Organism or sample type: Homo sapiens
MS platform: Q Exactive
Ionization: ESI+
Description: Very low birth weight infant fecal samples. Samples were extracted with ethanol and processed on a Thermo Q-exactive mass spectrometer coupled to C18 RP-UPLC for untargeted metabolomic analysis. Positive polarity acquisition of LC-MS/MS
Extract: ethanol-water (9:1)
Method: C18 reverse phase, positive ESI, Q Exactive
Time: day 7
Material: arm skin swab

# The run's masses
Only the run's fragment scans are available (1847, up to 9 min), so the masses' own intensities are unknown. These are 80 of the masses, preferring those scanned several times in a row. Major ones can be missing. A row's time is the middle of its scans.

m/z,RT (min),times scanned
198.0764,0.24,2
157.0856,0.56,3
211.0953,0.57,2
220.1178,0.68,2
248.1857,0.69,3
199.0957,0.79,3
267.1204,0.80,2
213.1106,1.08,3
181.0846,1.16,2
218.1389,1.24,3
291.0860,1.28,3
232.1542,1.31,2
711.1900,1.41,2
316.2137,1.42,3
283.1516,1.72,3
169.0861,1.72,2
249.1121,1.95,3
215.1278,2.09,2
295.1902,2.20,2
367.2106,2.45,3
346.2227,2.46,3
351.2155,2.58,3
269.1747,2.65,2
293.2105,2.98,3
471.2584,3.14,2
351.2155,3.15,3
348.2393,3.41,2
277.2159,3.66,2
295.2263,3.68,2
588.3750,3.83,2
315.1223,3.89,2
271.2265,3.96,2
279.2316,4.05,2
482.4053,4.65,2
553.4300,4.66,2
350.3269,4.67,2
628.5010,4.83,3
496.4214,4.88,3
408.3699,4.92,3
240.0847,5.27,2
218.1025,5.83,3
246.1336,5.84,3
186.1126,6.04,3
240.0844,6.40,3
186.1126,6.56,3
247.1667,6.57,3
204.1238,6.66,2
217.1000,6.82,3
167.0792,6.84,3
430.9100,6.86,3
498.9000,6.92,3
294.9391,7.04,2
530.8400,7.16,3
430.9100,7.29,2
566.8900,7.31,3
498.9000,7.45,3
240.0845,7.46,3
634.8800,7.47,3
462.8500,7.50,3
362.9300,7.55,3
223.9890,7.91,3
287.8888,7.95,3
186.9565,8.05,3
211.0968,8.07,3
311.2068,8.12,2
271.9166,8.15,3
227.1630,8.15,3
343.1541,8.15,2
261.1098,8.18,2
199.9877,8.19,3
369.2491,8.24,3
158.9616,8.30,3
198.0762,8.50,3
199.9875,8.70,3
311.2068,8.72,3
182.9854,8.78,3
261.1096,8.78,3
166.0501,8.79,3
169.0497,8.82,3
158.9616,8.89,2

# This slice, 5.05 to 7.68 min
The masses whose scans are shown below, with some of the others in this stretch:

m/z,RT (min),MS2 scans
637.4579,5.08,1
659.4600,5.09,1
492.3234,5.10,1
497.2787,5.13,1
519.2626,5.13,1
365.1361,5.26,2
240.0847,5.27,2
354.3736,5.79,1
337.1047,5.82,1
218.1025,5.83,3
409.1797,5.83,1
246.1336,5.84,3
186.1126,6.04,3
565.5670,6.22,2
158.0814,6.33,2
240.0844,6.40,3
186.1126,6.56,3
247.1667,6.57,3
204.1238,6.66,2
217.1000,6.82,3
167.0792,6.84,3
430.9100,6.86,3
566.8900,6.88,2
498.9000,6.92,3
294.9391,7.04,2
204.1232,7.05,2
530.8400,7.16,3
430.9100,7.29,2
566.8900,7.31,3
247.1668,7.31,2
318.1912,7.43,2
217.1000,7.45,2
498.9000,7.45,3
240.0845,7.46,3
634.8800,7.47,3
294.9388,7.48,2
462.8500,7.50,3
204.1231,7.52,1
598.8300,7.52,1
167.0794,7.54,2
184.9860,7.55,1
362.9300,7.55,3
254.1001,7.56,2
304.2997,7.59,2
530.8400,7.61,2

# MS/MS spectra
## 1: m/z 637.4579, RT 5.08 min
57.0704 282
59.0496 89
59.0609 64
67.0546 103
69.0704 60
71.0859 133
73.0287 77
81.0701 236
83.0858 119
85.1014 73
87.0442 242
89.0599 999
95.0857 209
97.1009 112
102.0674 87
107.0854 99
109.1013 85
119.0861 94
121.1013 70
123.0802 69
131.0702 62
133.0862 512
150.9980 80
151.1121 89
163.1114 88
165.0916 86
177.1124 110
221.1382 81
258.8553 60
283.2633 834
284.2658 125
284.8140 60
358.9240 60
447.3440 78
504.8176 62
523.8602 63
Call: Fragments with one fitting formula: 119.0861 C9H11+, 109.1013 C8H13+, 107.0854 C8H11+, 97.1009 C7H13+, 95.0857 C7H11+, 89.0599 C4H9O2+, 87.0442 C4H7O2+, 85.1014 C6H13+, 83.0858 C6H11+, 81.0701 C6H9+, 73.0287 C3H5O2+, 71.0859 C5H11+, 69.0704 C5H9+, 67.0546 C5H7+, 59.0609 C2H7N2+, 59.0496 C3H7O+, 57.0704 C4H9+. Possible markers: 89.0599 (polyethylene glycol unit). No confident formula. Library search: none.

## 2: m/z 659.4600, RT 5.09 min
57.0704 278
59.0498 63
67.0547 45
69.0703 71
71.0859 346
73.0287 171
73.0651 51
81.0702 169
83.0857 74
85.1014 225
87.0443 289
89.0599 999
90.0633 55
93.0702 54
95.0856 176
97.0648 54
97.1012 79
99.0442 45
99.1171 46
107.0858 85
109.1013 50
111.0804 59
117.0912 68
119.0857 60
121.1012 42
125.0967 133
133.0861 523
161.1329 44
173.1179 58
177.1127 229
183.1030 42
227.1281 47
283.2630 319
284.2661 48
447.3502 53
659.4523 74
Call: Likely formula C32H66O13 ([M+H]+, ion C32H67O13+).
Chance of each structure for C32H66O13 [M+H]+: CCCCCCCCOCCOCCOCCOCCOCCOCCOCCOCCOCCOCCOCCOCCO 44%; none of these 56%
Annotated peaks: 659.4523 precursor; 283.2630 C18H35O2+; 227.1281 C12H19O4+; 183.1030 C10H15O3+; 177.1127 C8H17O4+; 173.1179 C9H17O3+; 161.1329 C12H17+; 133.0861 C6H13O3+; 119.0857 C9H11+; 117.0912 C6H13O2+; 111.0804 C7H11O+; 109.1013 C8H13+; 107.0858 C8H11+; 99.1171 C7H15+; 99.0442 C5H7O2+; 97.1012 C7H13+; 97.0648 C6H9O+; 95.0856 C7H11+; 93.0702 C7H9+; 89.0599 C4H9O2+; 87.0443 C4H7O2+; 85.1014 C6H13+; 83.0857 C6H11+; 81.0702 C6H9+; 73.0651 C4H9O+; 73.0287 C3H5O2+; 71.0859 C5H11+; 69.0703 C5H9+; 67.0547 C5H7+; 59.0498 C3H7O+; 57.0704 C4H9+

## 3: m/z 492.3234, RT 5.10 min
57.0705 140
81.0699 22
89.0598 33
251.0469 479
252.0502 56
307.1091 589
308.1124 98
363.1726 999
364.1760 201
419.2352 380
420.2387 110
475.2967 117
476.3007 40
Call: Tentatively bis(2,4-ditert-butylphenyl) hydrogen phosphate, CC(C)(C)c1ccc(OP(=O)(O)Oc2ccc(C(C)(C)C)cc2C(C)(C)C)c(C(C)(C)C)c1 (C28H43O4P, [M+NH4]+). Class: Organic phosphoric acids and derivatives.
Chance of each structure for C28H43O4P [M+NH4]+: bis(2,4-ditert-butylphenyl) hydrogen phosphate, CC(C)(C)c1ccc(OP(=O)(O)Oc2ccc(C(C)(C)C)cc2C(C)(C)C)c(C(C)(C)C)c1 64%; bis(2,6-ditert-butylphenyl) hydrogen phosphate, CC(C)(C)c1cccc(C(C)(C)C)c1OP(=O)(O)Oc1c(C(C)(C)C)cccc1C(C)(C)C 4%; bis(3,5-ditert-butylphenyl) hydrogen phosphate, CC(C)(C)c1cc(OP(=O)(O)Oc2cc(C(C)(C)C)cc(C(C)(C)C)c2)cc(C(C)(C)C)c1 3%; none of these 29%
Annotated peaks: 475.2967 C28H44O4P+ loss of NH3; 419.2352 C24H36O4P+ loss of C4H11N; 363.1726 C20H28O4P+; 307.1091 C16H20O4P+; 251.0469 C12H12O4P+; 57.0705 C4H9+

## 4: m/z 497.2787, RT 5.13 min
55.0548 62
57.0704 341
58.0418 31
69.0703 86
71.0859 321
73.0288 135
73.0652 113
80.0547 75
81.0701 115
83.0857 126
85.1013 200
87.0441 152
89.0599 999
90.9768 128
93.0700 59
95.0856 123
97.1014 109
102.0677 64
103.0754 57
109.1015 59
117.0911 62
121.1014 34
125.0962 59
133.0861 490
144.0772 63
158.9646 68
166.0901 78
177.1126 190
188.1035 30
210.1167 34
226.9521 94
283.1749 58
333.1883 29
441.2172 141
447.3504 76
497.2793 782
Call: Comes out with scan 3, and the two masses fit one molecule, C28H43O4P, as [M+NH4]+ there and [M+Na]+ here. The ion is then C28H43NaO4P+.

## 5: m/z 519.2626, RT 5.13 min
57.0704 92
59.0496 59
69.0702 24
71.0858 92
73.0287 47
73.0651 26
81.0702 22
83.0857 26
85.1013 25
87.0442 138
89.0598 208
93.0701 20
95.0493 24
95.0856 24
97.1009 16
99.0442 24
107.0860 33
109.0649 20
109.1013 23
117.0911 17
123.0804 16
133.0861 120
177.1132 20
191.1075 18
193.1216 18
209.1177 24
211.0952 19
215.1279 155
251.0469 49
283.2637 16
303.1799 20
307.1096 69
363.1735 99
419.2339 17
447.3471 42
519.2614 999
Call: Comes out with scan 3, and together they fit one molecule, C28H43O4P, as [M+NH4]+ there and [M+2Na-H]+ here. Going by this scan only: Fragments with one fitting formula: 109.1013 C8H13+, 107.0860 C8H11+, 97.1009 C7H13+, 95.0856 C7H11+, 93.0701 C7H9+, 89.0598 C4H9O2+, 87.0442 C4H7O2+, 85.1013 C6H13+, 83.0857 C6H11+, 81.0702 C6H9+, 73.0287 C3H5O2+, 71.0858 C5H11+, 69.0702 C5H9+, 59.0496 C3H7O+, 57.0704 C4H9+. Possible markers: 89.0598 (polyethylene glycol unit). No confident formula. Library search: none.

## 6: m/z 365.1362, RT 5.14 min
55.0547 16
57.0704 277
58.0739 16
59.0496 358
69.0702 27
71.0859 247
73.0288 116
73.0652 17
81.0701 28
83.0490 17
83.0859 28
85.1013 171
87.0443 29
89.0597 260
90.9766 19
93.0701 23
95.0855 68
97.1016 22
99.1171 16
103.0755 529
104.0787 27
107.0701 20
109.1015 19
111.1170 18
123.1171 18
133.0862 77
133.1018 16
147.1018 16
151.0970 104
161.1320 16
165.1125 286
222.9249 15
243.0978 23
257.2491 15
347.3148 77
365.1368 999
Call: Fragments with one fitting formula: 95.0855 C7H11+, 89.0597 C4H9O2+, 87.0443 C4H7O2+, 85.1013 C6H13+, 83.0859 C6H11+, 81.0701 C6H9+, 73.0288 C3H5O2+, 71.0859 C5H11+, 69.0702 C5H9+, 59.0496 C3H7O+, 57.0704 C4H9+. Possible markers: 89.0597 (polyethylene glycol unit). Formula candidates: C15H26O8P+, score 0.38; C20H22NaO5+, score 0.11; C22H21O5+, score 0.09. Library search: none.

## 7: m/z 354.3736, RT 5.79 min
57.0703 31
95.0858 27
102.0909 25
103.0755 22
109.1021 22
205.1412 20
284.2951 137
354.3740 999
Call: Tentatively N-undecyldodecanamide, CCCCCCCCCCCNC(=O)CCCCCCCCCCC or a related isomer (C23H47NO, [M+H]+).
Annotated peaks: 354.3740 precursor; 284.2951 C18H38NO+ loss of C5H10; 109.1021 C8H13+; 102.0909 C5H12NO+; 95.0858 C7H11+; 57.0703 C4H9+

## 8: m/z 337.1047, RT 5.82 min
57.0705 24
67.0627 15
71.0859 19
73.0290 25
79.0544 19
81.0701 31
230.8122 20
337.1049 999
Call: Tentative composition C18H18NaO5+. This scan alone may not settle the call.
Annotated peaks: 337.1049 precursor; 81.0701 C6H9+; 79.0544 C6H7+; 73.0290 C3H5O2+; 71.0859 C5H11+; 57.0705 C4H9+

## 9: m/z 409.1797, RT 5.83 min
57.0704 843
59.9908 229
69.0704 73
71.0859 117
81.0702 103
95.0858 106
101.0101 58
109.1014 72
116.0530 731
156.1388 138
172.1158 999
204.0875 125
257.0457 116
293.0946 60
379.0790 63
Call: Fragments with one fitting formula: 109.1014 C8H13+, 95.0858 C7H11+, 81.0702 C6H9+, 71.0859 C5H11+, 69.0704 C5H9+, 57.0704 C4H9+. Formula candidates: C20H29N2O5S+, score 0.21. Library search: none.

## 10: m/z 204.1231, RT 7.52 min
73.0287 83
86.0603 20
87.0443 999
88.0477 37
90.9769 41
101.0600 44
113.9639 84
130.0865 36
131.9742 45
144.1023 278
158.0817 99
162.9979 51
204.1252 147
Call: Tentative composition C9H18NO4+.
Annotated peaks: 204.1252 precursor; 158.0817 C7H12NO3+ loss of C2H6O; 144.1023 C7H14NO2+ loss of C2H4O2; 101.0600 C5H9O2+; 87.0443 C4H7O2+; 73.0287 C3H5O2+

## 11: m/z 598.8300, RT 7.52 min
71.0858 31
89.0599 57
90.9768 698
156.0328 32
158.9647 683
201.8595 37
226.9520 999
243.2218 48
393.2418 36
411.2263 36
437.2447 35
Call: Likely inorganic or metal-containing ion.

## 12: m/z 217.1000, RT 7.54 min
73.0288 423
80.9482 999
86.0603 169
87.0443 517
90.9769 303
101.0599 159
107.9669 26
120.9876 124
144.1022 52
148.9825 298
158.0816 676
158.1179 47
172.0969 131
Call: Fragments with one fitting formula: 87.0443 C4H7O2+, 86.0603 C4H8NO+, 73.0288 C3H5O2+. No confident formula. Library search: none.

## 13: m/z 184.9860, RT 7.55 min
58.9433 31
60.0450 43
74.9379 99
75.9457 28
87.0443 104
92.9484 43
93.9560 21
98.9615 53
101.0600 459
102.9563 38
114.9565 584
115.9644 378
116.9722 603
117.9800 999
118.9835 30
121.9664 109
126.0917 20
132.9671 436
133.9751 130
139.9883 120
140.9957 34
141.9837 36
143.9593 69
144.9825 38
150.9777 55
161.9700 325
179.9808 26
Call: Likely inorganic or metal-containing ion.

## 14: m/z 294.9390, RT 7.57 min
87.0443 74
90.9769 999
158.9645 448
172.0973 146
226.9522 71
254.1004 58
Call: Likely salt cluster ion.

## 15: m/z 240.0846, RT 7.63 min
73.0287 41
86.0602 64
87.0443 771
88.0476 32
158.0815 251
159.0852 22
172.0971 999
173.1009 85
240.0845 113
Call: Tentative composition C9H15NNaO5+. Another ion of the same compound would help confirm this.
Annotated peaks: 240.0845 precursor; 172.0971 C8H14NO3+ loss of CHNaO2; 158.0815 C7H12NO3+ loss of C2H3NaO2; 87.0443 C4H7O2+; 86.0602 C4H8NO+; 73.0287 C3H5O2+

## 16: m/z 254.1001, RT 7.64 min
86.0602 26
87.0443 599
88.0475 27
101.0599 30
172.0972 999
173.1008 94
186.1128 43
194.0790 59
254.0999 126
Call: Tentatively 2-[acetyl(2-acetyloxyethyl)amino]ethyl acetate, CC(=O)OCCN(CCOC(C)=O)C(C)=O (C10H17NO5, [M+Na]+).
Chance of each structure for C10H17NO5 [M+Na]+: 2-[acetyl(2-acetyloxyethyl)amino]ethyl acetate, CC(=O)OCCN(CCOC(C)=O)C(C)=O 65%; none of these 35%
Annotated peaks: 254.0999 precursor; 194.0790 C8H13NNaO3+ loss of C2H4O2; 186.1128 C9H16NO3+ loss of CHNaO2; 172.0972 C8H14NO3+ loss of C2H3NaO2; 87.0443 C4H7O2+

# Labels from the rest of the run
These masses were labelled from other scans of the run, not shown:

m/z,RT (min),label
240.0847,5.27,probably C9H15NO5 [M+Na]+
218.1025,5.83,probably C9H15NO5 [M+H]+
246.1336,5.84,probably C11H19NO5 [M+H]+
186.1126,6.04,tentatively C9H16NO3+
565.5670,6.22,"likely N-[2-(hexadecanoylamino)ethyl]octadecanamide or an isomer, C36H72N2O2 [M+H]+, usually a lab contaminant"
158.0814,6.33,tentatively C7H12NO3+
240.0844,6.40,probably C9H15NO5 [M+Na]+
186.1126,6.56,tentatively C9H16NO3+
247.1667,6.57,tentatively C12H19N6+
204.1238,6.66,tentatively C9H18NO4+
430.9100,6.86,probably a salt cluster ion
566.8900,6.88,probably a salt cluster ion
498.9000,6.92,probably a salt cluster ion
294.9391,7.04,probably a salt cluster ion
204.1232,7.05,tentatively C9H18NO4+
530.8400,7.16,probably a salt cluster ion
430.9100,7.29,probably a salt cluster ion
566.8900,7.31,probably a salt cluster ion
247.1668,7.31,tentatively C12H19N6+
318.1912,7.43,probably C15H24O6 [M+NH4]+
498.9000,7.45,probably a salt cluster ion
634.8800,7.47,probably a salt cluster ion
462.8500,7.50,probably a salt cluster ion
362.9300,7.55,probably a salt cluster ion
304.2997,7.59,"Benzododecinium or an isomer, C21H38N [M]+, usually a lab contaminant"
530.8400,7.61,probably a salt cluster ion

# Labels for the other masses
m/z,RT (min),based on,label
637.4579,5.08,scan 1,unknown
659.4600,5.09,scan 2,probably C32H66O13 [M+H]+
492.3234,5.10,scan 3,"tentatively bis(2,4-ditert-butylphenyl) hydrogen phosphate, C28H43O4P [M+NH4]+, usually a lab contaminant"
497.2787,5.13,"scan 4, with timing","probably [M+Na]+ of the molecule that gives 492.3234 (C28H43O4P), usually a lab contaminant"
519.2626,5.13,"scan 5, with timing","probably [M+2Na-H]+ of the molecule that gives 492.3234 (C28H43O4P), usually a lab contaminant"
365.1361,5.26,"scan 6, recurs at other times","unknown (perhaps background, or a peak's tail)"
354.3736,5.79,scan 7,"tentatively N-undecyldodecanamide or an isomer, C23H47NO [M+H]+"
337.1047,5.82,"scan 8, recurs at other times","tentatively C18H18NaO5+ (perhaps background, or a peak's tail)"
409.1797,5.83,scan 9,unknown
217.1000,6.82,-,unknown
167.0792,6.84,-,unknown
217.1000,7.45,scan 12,unknown
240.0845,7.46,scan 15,tentatively C9H15NNaO5+
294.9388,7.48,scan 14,probably a salt cluster ion
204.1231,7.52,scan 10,tentatively C9H18NO4+
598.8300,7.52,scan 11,probably an inorganic or metal-containing ion
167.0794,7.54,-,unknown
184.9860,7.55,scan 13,probably an inorganic or metal-containing ion
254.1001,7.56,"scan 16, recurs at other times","tentatively 2-[acetyl(2-acetyloxyethyl)amino]ethyl acetate, C10H17NO5 [M+Na]+, usually a lab contaminant (perhaps background, or a peak's tail)"

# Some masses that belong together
- At 5.10 min, 3 masses probably come from one molecule, tentatively bis(2,4-ditert-butylphenyl) hydrogen phosphate (C28H43O4P), usually a lab contaminant: 492.3234 [M+NH4]+, 497.2787 [M+Na]+ and 519.2626 [M+2Na-H]+.